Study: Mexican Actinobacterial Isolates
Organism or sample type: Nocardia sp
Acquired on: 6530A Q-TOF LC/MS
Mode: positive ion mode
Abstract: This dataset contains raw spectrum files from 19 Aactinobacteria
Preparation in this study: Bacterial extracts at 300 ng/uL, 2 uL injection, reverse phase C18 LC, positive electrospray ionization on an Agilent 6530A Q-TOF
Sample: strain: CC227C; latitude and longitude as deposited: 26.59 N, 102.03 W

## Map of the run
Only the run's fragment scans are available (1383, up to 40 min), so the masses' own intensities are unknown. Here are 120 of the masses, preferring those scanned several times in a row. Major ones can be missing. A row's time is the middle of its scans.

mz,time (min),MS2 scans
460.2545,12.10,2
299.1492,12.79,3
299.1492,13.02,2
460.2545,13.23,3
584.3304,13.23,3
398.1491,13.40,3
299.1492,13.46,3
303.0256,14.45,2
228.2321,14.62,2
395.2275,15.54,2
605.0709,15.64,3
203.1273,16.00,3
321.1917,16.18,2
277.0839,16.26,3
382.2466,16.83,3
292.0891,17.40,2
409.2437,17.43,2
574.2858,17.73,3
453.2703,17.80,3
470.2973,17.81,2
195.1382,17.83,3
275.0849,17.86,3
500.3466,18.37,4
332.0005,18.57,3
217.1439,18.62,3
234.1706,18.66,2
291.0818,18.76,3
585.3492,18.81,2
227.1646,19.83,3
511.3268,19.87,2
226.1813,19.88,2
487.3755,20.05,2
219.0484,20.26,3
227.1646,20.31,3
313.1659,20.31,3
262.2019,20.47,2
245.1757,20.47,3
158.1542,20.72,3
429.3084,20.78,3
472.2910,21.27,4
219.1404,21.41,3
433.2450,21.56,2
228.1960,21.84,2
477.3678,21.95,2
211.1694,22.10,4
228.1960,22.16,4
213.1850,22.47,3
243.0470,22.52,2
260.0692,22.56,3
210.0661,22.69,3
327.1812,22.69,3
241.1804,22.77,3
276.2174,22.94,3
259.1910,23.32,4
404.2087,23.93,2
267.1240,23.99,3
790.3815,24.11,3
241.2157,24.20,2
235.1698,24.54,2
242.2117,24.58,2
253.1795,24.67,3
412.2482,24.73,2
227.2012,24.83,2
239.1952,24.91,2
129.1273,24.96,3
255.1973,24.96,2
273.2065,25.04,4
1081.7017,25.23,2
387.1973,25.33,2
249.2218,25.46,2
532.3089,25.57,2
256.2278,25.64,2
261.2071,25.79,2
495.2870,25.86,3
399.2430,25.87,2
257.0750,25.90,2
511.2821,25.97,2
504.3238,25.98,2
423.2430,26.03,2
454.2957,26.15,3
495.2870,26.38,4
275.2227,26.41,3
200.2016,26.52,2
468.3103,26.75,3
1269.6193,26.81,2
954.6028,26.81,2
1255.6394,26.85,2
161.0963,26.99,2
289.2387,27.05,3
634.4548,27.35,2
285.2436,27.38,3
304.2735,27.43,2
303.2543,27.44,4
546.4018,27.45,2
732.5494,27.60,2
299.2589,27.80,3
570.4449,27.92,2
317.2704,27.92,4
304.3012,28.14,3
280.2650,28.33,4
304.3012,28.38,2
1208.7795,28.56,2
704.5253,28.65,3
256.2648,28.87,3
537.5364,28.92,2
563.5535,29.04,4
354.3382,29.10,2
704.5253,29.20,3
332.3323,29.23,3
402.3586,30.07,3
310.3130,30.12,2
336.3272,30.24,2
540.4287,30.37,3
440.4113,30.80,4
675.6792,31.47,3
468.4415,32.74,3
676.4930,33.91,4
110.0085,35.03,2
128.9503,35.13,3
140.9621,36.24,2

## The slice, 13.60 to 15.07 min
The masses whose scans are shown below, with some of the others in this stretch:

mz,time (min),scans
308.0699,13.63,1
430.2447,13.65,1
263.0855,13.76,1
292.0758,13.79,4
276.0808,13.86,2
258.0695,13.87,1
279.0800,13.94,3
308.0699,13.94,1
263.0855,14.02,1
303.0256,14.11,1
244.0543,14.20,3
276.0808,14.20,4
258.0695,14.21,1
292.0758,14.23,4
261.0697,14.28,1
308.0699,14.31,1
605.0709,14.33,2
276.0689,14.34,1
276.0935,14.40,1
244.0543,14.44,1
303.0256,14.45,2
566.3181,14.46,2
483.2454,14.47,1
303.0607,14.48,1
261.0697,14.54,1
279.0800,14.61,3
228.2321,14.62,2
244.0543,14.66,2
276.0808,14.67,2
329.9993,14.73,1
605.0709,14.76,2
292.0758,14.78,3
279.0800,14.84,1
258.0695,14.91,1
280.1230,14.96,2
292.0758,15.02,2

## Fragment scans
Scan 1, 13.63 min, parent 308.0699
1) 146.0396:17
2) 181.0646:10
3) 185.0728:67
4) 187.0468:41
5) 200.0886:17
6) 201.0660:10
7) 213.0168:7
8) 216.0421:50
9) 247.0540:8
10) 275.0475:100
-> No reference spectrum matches. Ranked ion formulas (unconfirmed): C13H14N3O4S+, score 0.75. Top candidate: [M+H]+ of C13H13N3O4S. Assuming C13H14N3O4S+: fragment formulas: 247.0540 C12H11N2O2S+, 201.0660 C11H9N2O2+.

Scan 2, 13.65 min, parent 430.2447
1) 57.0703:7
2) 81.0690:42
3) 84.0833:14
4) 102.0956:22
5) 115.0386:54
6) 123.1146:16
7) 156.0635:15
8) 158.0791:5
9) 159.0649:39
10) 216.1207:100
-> Likely COC(=O)CCC(=O)OCCN1C(C)(C)CC(OC(=O)CCC(=O)OC)CC1(C)C (C21H35NO8, [M+H]+). (p = 0.75).
Candidates for C21H35NO8 [M+H]+, with the chance of each:
- COC(=O)CCC(=O)OCCN1C(C)(C)CC(OC(=O)CCC(=O)OC)CC1(C)C (0.75)
- none of these (0.25)
Peak formulas, by exact mass:
- 216.1207 C10H18NO4+
- 159.0649 C7H11O4+ (piece *CCOC(=O)CCC(=O)OC)
- 158.0791 C7H12NO3+
- 156.0635 C7H10NO3+
- 115.0386 C5H7O3+ (piece *C(=O)CCC(=O)OC)
- 81.0690 C6H9+
- 57.0703 C4H9+

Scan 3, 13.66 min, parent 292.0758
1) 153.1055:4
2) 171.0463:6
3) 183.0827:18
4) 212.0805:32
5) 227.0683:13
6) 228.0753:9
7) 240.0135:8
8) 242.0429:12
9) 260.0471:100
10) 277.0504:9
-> Tentatively Pyrisulfoxin A, COc1cc(-c2ccccn2)nc(C=NO)c1[S+](C)[O-] (C13H13N3O3S, [M+H]+). A better scan would help confirm this. (p = 0.59).
Candidates for C13H13N3O3S [M+H]+, with the chance of each:
- Pyrisulfoxin A, COc1cc(-c2ccccn2)nc(C=NO)c1[S+](C)[O-] (0.59)
- COSc1c(OC)cc(-c2ccccn2)nc1C=NO (0.04)
- none of these (0.37)
Peak formulas, by exact mass:
- 260.0471 C12H10N3O2S+
- 228.0753 C12H10N3O2+
- 212.0805 C12H10N3O+
- 171.0463 C8H11O2S+

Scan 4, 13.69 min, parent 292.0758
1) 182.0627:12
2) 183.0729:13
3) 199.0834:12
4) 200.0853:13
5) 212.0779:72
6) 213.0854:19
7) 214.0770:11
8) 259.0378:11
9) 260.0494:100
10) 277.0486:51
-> Tentatively Pyrisulfoxin A, COc1cc(-c2ccccn2)nc(C=NO)c1[S+](C)[O-] or a related isomer (C13H13N3O3S, [M+H]+). (p = 0.52).
Candidates for C13H13N3O3S [M+H]+, with the chance of each:
- Pyrisulfoxin A, COc1cc(-c2ccccn2)nc(C=NO)c1[S+](C)[O-] (0.40)
- COSc1c(OC)cc(-c2ccccn2)nc1C=NO (0.05)
- none of these (0.55)
Peak formulas, by exact mass:
- 260.0494 C12H10N3O2S+
- 182.0627 C9H12NOS+

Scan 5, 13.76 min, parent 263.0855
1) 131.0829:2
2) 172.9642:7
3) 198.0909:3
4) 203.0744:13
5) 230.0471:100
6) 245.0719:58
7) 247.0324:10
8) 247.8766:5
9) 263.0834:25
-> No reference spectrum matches. Ranked ion formulas (unconfirmed): C13H12FN2O3+, score 0.26; C15H16ClO2+, score 0.12.

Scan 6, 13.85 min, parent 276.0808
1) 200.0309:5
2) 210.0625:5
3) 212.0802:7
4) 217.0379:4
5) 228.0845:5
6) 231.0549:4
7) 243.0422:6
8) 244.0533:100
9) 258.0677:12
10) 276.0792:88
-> C13H13N3O2S, [M+H]+: Collismycin A or an isomer (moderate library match). COc1cc(-c2ccccn2)nc(C=NO)c1SC. (Organoheterocyclic compounds / Pyridines and derivatives).
Peak formulas, by exact mass:
- 276.0792 precursor
- 258.0677 C13H12N3OS+
- 244.0533 C12H10N3OS+
- 212.0802 C12H10N3O+

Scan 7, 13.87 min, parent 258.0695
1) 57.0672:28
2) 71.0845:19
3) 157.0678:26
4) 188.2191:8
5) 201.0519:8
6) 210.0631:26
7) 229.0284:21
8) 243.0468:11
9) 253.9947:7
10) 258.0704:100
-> The ion is C13H12N3OS+. This ion alone may not settle the call.

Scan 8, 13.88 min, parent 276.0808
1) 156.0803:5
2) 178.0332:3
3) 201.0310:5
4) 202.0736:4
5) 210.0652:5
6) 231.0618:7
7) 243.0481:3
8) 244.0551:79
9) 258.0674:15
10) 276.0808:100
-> C13H13N3O2S, [M+H]+: Collismycin A or an isomer (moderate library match). COc1cc(-c2ccccn2)nc(C=NO)c1SC. Belongs to Organoheterocyclic compounds > Pyridines and derivatives.
Peak formulas, by exact mass:
- 276.0808 precursor
- 258.0674 C13H12N3OS+
- 244.0551 C12H10N3OS+
- 210.0652 C12H8N3O+

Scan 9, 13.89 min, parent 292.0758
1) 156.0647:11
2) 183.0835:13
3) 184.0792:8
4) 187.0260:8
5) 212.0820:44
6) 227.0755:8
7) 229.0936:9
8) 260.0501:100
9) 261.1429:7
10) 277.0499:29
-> Tentatively Pyrisulfoxin A, COc1cc(-c2ccccn2)nc(C=NO)c1[S+](C)[O-] (C13H13N3O3S, [M+H]+). A better scan would help confirm this. (p = 0.58).
Candidates for C13H13N3O3S [M+H]+, with the chance of each:
- Pyrisulfoxin A, COc1cc(-c2ccccn2)nc(C=NO)c1[S+](C)[O-] (0.58)
- COSc1c(OC)cc(-c2ccccn2)nc1C=NO (0.04)
- none of these (0.38)
Peak formulas, by exact mass:
- 260.0501 C12H10N3O2S+
- 212.0820 C12H10N3O+
- 156.0647 C7H10NO3+

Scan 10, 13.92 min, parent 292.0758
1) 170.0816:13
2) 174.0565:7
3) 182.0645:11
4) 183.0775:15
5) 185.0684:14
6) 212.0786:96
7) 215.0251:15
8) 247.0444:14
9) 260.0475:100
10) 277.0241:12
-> Ion formula probably C13H14N3O3S+. (p = 0.53).
Candidates for C13H13N3O3S [M+H]+, with the chance of each:
- Pyrisulfoxin A, COc1cc(-c2ccccn2)nc(C=NO)c1[S+](C)[O-] (0.45)
- none of these (0.55)
Peak formulas, by exact mass:
- 260.0475 C12H10N3O2S+
- 215.0251 C11H7N2OS+
- 185.0684 C11H9N2O+
- 183.0775 C8H11N2O3+
- 182.0645 C9H12NOS+

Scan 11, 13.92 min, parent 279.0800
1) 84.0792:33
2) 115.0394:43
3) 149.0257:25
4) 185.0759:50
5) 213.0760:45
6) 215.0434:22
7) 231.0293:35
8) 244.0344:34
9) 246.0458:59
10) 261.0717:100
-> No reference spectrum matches. Ranked ion formulas (unconfirmed): C9H15N2O8+, score 0.10. Fragments with one fitting formula: 84.0792 C5H10N+.

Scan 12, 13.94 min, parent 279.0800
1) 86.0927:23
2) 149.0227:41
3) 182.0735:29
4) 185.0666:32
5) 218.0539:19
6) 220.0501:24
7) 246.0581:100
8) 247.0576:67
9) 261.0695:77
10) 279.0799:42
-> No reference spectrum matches. Ranked ion formulas (unconfirmed): C9H15N2O8+, score 0.13. Mass differences fit H2O to 261.0695.

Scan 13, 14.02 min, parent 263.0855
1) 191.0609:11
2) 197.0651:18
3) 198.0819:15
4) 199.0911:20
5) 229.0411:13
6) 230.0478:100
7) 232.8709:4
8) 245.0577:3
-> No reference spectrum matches. Ranked ion formulas (unconfirmed): C13H15N2O2S+, score 0.76. Top candidate: [M+H]+ of C13H14N2O2S. Assuming C13H15N2O2S+: fragment formulas: 229.0411 C12H9N2OS+, 191.0609 C13H7N2+.

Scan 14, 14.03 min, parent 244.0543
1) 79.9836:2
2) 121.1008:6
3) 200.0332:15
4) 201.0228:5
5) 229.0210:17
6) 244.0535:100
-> The ion is C12H10N3OS+. Possibly formed in the source.

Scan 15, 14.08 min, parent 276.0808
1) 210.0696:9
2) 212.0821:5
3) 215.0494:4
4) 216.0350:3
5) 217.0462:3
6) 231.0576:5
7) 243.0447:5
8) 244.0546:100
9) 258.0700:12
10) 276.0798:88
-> [M+H]+ of Collismycin A (C13H13N3O2S); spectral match. c1(-c2ccccn2)cc(OC)c(SC)c(C=NO)n1 No standard was run, so an isomer is possible. Belongs to Organoheterocyclic compounds > Pyridines and derivatives.
Peak formulas, by exact mass:
- 276.0798 precursor
- 258.0700 C13H12N3OS+
- 244.0546 C12H10N3OS+
- 231.0576 C12H11N2OS+
- 212.0821 C12H10N3O+
- 210.0696 C9H12N3OS+

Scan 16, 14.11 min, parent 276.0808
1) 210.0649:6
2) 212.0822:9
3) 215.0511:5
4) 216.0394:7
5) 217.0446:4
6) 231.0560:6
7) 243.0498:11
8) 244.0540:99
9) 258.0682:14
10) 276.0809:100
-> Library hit: Collismycin A; C13H13N3O2S; [M+H]+; n1ccccc1-c1cc(OC)c(SC)c(C=NO)n1. Regioisomers cannot be ruled out by MS2. Belongs to Organoheterocyclic compounds / Pyridines and derivatives.
Peak formulas, by exact mass:
- 276.0809 precursor
- 258.0682 C13H12N3OS+
- 244.0540 C12H10N3OS+
- 231.0560 C12H11N2OS+
- 217.0446 C11H9N2OS+
- 212.0822 C12H10N3O+
- 210.0649 C12H8N3O+

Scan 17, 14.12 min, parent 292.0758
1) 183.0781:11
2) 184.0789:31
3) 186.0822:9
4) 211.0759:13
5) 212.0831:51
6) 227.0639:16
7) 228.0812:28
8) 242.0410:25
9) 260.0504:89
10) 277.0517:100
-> Tentatively Pyrisulfoxin A, COc1cc(-c2ccccn2)nc(C=NO)c1[S+](C)[O-] or a related isomer (C13H13N3O3S, [M+H]+). (p = 0.52).
Candidates for C13H13N3O3S [M+H]+, with the chance of each:
- Pyrisulfoxin A, COc1cc(-c2ccccn2)nc(C=NO)c1[S+](C)[O-] (0.40)
- COSc1c(OC)cc(-c2ccccn2)nc1C=NO (0.05)
- none of these (0.55)
Peak formulas, by exact mass:
- 260.0504 C12H10N3O2S+

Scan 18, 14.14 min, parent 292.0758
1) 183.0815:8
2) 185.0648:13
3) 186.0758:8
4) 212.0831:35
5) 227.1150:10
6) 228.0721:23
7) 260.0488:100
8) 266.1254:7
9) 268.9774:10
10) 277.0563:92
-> Tentatively Pyrisulfoxin A, COc1cc(-c2ccccn2)nc(C=NO)c1[S+](C)[O-] or a related isomer (C13H13N3O3S, [M+H]+).

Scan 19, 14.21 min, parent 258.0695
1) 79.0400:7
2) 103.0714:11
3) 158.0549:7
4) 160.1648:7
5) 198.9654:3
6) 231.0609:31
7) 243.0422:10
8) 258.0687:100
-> Ion formula probably C13H12N3OS+. This ion alone may not settle the call.

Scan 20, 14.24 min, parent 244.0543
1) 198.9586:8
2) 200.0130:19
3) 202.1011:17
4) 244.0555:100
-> Ion formula probably C12H10N3OS+. Possibly formed in the source.

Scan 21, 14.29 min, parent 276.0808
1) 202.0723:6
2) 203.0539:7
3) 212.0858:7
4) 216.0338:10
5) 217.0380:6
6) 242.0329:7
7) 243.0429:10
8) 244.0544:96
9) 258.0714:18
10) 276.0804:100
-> Tentative: Collismycin A (C13H13N3O2S, [M+H]+), COc1cc(-c2ccccn2)nc(C=NO)c1SC, or a close isomer. Compound class: Organoheterocyclic compounds > Pyridines and derivatives.
Peak formulas, by exact mass:
- 276.0804 precursor
- 258.0714 C13H12N3OS+
- 244.0544 C12H10N3OS+

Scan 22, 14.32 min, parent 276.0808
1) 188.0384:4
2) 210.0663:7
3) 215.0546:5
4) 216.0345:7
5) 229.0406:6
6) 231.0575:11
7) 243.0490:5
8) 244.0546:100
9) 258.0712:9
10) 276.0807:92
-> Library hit: Collismycin A; C13H13N3O2S; [M+H]+; COc1cc(-c2ccccn2)nc(C=NO)c1SC. Belongs to Organoheterocyclic compounds / Pyridines and derivatives.
Peak formulas, by exact mass:
- 276.0807 precursor
- 258.0712 C13H12N3OS+
- 244.0546 C12H10N3OS+
- 231.0575 C12H11N2OS+
- 210.0663 C12H8N3O+

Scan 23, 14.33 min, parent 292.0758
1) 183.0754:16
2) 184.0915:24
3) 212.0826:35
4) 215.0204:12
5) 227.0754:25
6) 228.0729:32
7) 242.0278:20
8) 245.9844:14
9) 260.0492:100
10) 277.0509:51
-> Tentatively Pyrisulfoxin A, COc1cc(-c2ccccn2)nc(C=NO)c1[S+](C)[O-] (C13H13N3O3S, [M+H]+). A better scan would help confirm this. (p = 0.55).
Candidates for C13H13N3O3S [M+H]+, with the chance of each:
- Pyrisulfoxin A, COc1cc(-c2ccccn2)nc(C=NO)c1[S+](C)[O-] (0.55)
- COSc1c(OC)cc(-c2ccccn2)nc1C=NO (0.04)
- none of these (0.41)
Peak formulas, by exact mass:
- 260.0492 C12H10N3O2S+
- 183.0754 C8H11N2O3+

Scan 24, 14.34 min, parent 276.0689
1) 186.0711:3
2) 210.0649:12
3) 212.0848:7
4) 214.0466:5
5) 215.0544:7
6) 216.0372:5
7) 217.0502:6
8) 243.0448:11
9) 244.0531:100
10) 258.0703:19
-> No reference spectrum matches. Ranked ion formulas (unconfirmed): C14H14NO3S+, score 0.51. Top candidate: [M+H]+ of C14H13NO3S.

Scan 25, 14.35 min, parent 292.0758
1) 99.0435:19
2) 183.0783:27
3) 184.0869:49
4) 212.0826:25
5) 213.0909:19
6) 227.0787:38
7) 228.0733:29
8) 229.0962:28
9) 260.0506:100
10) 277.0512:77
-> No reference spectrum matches. Ranked ion formulas (unconfirmed): C13H14N3O3S+, score 0.76. Top candidate: [M+H]+ of C13H13N3O3S. Assuming C13H14N3O3S+: fragments: 260.0506 C12H10N3O2S+, 229.0962 C13H13N2O2+, 227.0787 C13H11N2O2+, 184.0869 C11H10N3+, 99.0435 C5H7O2+. Mass differences fit CH4O to 260.0506.

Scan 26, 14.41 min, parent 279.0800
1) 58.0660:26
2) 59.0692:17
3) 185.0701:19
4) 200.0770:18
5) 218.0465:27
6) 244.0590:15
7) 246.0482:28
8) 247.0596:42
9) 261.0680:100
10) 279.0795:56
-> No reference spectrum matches. Formula: undetermined. Mass differences fit H2O to 261.0680. Fragments with one fitting formula: 58.0660 C3H8N+.

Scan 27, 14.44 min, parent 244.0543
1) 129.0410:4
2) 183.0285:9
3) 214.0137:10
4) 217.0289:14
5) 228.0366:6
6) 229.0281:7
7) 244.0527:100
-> Ion formula probably C12H10N3OS+. Possibly formed in the source. (p = 0.81)

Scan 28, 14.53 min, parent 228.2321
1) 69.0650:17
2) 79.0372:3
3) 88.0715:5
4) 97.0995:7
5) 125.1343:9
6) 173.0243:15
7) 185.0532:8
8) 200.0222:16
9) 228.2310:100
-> The ion is C14H30NO+. A better scan would help confirm this.

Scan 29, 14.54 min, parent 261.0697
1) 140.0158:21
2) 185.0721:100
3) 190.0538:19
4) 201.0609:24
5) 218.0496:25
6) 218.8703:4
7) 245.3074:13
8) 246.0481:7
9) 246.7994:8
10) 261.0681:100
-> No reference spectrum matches. Ranked ion formulas (unconfirmed): C13H13N2O2S+, score 0.72. Top candidate: [M+H]+ of C13H12N2O2S.

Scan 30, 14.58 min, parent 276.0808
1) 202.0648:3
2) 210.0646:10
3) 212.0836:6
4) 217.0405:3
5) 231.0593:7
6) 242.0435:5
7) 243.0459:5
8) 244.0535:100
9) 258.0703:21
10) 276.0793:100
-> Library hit: Collismycin A; C13H13N3O2S; [M+H]+; COc1cc(-c2ccccn2)nc(C=NO)c1SC. Class: Organoheterocyclic compounds / Pyridines and derivatives.
Peak formulas, by exact mass:
- 276.0793 precursor
- 258.0703 C13H12N3OS+
- 244.0535 C12H10N3OS+
- 231.0593 C12H11N2OS+
- 217.0405 C11H9N2OS+
- 210.0646 C12H8N3O+

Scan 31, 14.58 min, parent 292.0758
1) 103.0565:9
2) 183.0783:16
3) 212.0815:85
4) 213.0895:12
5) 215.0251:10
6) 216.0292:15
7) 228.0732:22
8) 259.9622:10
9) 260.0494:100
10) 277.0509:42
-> Tentatively Pyrisulfoxin A, COc1cc(-c2ccccn2)nc(C=NO)c1[S+](C)[O-] or a related isomer (C13H13N3O3S, [M+H]+). (p = 0.52).
Candidates for C13H13N3O3S [M+H]+, with the chance of each:
- Pyrisulfoxin A, COc1cc(-c2ccccn2)nc(C=NO)c1[S+](C)[O-] (0.41)
- COSc1c(OC)cc(-c2ccccn2)nc1C=NO (0.05)
- none of these (0.54)
Peak formulas, by exact mass:
- 260.0494 C12H10N3O2S+
- 215.0251 C11H7N2OS+
- 212.0815 C12H10N3O+

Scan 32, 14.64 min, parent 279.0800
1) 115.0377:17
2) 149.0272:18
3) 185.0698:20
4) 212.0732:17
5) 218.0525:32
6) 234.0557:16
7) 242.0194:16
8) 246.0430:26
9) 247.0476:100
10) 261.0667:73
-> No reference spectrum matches. Formula: undetermined. Mass differences fit H2O to 261.0667, CH3NO to 234.0557.

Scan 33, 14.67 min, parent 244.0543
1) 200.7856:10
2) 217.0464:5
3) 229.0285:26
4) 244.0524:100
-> Ion formula probably C12H10N3OS+. Possibly formed in the source. (p = 0.80)

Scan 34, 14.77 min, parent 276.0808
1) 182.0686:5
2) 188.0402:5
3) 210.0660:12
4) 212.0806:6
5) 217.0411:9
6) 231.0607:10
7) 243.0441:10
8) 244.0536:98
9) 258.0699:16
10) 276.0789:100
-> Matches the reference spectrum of Collismycin A. Formula C13H13N3O2S, ion [M+H]+, structure COc1cc(-c2ccccn2)nc(C=NO)c1SC. Compound class: Organoheterocyclic compounds > Pyridines and derivatives.
Peak formulas, by exact mass:
- 258.0699 C13H12N3OS+
- 244.0536 C12H10N3OS+
- 231.0607 C12H11N2OS+
- 217.0411 C11H9N2OS+
- 212.0806 C12H10N3O+
- 210.0660 C12H8N3O+

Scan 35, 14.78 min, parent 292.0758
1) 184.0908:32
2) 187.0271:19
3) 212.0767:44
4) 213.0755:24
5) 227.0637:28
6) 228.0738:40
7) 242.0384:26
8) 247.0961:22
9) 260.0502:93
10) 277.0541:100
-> Ion formula probably C13H14N3O3S+. (p = 0.53).
Candidates for C13H13N3O3S [M+H]+, with the chance of each:
- Pyrisulfoxin A, COc1cc(-c2ccccn2)nc(C=NO)c1[S+](C)[O-] (0.37)
- COSc1c(OC)cc(-c2ccccn2)nc1C=NO (0.11)
- none of these (0.52)
Peak formulas, by exact mass:
- 260.0502 C12H10N3O2S+
- 242.0384 C12H8N3OS+
- 228.0738 C12H10N3O2+

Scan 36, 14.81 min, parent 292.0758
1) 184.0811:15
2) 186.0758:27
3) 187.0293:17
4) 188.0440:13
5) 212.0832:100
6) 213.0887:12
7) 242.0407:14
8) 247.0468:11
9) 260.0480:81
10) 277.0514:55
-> The ion is C13H14N3O3S+. (p = 0.94).
Peak formulas, by exact mass:
- 260.0480 C12H10N3O2S+
- 242.0407 C12H8N3OS+
- 188.0440 C9H6N3O2+

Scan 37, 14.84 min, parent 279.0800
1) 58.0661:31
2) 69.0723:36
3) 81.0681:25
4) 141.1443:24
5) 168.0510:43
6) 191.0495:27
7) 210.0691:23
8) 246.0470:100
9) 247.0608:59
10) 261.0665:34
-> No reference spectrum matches. Formula: undetermined. Mass differences fit H2O to 261.0665. Fragments with one fitting formula: 58.0661 C3H8N+.

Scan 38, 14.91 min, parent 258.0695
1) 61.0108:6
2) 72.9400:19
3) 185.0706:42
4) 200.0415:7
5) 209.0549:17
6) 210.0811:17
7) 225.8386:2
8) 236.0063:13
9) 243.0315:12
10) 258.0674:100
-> Ion formula probably C13H12N3OS+. This ion alone may not settle the call.

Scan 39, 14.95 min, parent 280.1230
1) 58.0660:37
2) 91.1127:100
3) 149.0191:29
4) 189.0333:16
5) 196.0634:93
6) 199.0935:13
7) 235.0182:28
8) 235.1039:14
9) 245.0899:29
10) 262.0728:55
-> The ion is C12H18N5OS+. A better scan would help confirm this. Much of the strong signal is not assigned to this ion.

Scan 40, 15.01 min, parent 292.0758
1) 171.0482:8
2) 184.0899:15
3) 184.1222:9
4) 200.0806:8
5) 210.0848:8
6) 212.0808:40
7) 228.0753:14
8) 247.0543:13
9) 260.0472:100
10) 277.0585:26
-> Tentatively Pyrisulfoxin A, COc1cc(-c2ccccn2)nc(C=NO)c1[S+](C)[O-] (C13H13N3O3S, [M+H]+). A better scan would help confirm this. (p = 0.58).
Candidates for C13H13N3O3S [M+H]+, with the chance of each:
- Pyrisulfoxin A, COc1cc(-c2ccccn2)nc(C=NO)c1[S+](C)[O-] (0.58)
- COSc1c(OC)cc(-c2ccccn2)nc1C=NO (0.04)
- none of these (0.38)
Peak formulas, by exact mass:
- 260.0472 C12H10N3O2S+
- 247.0543 C12H11N2O2S+
- 228.0753 C12H10N3O2+
- 212.0808 C12H10N3O+
- 210.0848 C9H12N3O3+
- 200.0806 C11H10N3O+
- 171.0482 C8H11O2S+

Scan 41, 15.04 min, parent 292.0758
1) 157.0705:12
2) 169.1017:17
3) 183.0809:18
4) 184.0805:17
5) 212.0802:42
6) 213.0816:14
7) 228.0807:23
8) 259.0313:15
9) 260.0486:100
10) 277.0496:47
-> Ion formula probably C13H14N3O3S+. (p = 0.58).
Candidates for C13H13N3O3S [M+H]+, with the chance of each:
- Pyrisulfoxin A, COc1cc(-c2ccccn2)nc(C=NO)c1[S+](C)[O-] (0.38)
- COSc1c(OC)cc(-c2ccccn2)nc1C=NO (0.13)
- none of these (0.49)
Peak formulas, by exact mass:
- 260.0486 C12H10N3O2S+
- 212.0802 C12H10N3O+

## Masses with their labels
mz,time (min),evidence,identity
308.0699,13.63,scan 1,unknown
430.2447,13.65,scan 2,"likely COC(=O)CCC(=O)OCCN1C(C)(C)CC(OC(=O)CCC(=O)OC)CC1(C)C, C21H35NO8 [M+H]+, usually a lab contaminant"
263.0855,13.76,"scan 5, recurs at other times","unknown (perhaps background, or a peak's tail)"
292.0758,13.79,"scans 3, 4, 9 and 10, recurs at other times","tentatively Pyrisulfoxin A, C13H13N3O3S [M+H]+ (perhaps background, or a peak's tail)"
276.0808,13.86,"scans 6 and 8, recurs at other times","tentatively Collismycin A or an isomer, C13H13N3O2S [M+H]+ (perhaps background, or a peak's tail)"
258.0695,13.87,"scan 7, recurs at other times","probably C13H12N3OS+ (perhaps background, or a peak's tail)"
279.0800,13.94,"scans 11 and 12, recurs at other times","unknown (perhaps background, or a peak's tail)"
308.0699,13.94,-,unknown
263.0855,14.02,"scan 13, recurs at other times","unknown (perhaps background, or a peak's tail)"
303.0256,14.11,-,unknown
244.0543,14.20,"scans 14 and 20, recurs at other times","probably C12H10N3OS+ (perhaps background, or a peak's tail)"
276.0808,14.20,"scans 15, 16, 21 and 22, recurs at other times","putatively Collismycin A, C13H13N3O2S [M+H]+ (perhaps background, or a peak's tail)"
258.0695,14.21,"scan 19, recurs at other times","tentatively C13H12N3OS+ (perhaps background, or a peak's tail)"
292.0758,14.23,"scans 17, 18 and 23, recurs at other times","tentatively Pyrisulfoxin A or an isomer, C13H13N3O3S [M+H]+ (perhaps background, or a peak's tail)"
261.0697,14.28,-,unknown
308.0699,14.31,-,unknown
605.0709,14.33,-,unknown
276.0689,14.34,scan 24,unknown
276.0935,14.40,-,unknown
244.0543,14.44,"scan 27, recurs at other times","tentatively C12H10N3OS+ (perhaps background, or a peak's tail)"
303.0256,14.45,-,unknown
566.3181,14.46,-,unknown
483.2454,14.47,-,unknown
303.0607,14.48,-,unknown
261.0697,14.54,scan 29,unknown
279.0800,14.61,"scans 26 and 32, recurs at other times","unknown (perhaps background, or a peak's tail)"
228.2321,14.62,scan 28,probably C14H30NO+
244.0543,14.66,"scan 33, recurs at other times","tentatively C12H10N3OS+ (perhaps background, or a peak's tail)"
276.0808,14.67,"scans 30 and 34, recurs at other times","putatively Collismycin A, C13H13N3O2S [M+H]+ (perhaps background, or a peak's tail)"
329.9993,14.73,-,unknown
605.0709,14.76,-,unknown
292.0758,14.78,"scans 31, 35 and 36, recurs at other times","tentatively Pyrisulfoxin A or an isomer, C13H13N3O3S [M+H]+ (perhaps background, or a peak's tail)"
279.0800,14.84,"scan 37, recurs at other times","unknown (perhaps background, or a peak's tail)"
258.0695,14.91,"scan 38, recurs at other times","tentatively C13H12N3OS+ (perhaps background, or a peak's tail)"
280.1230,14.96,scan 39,probably C12H18N5OS+ (the spectrum may be mixed)
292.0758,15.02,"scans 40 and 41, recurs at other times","tentatively Pyrisulfoxin A, C13H13N3O3S [M+H]+ (perhaps background, or a peak's tail)"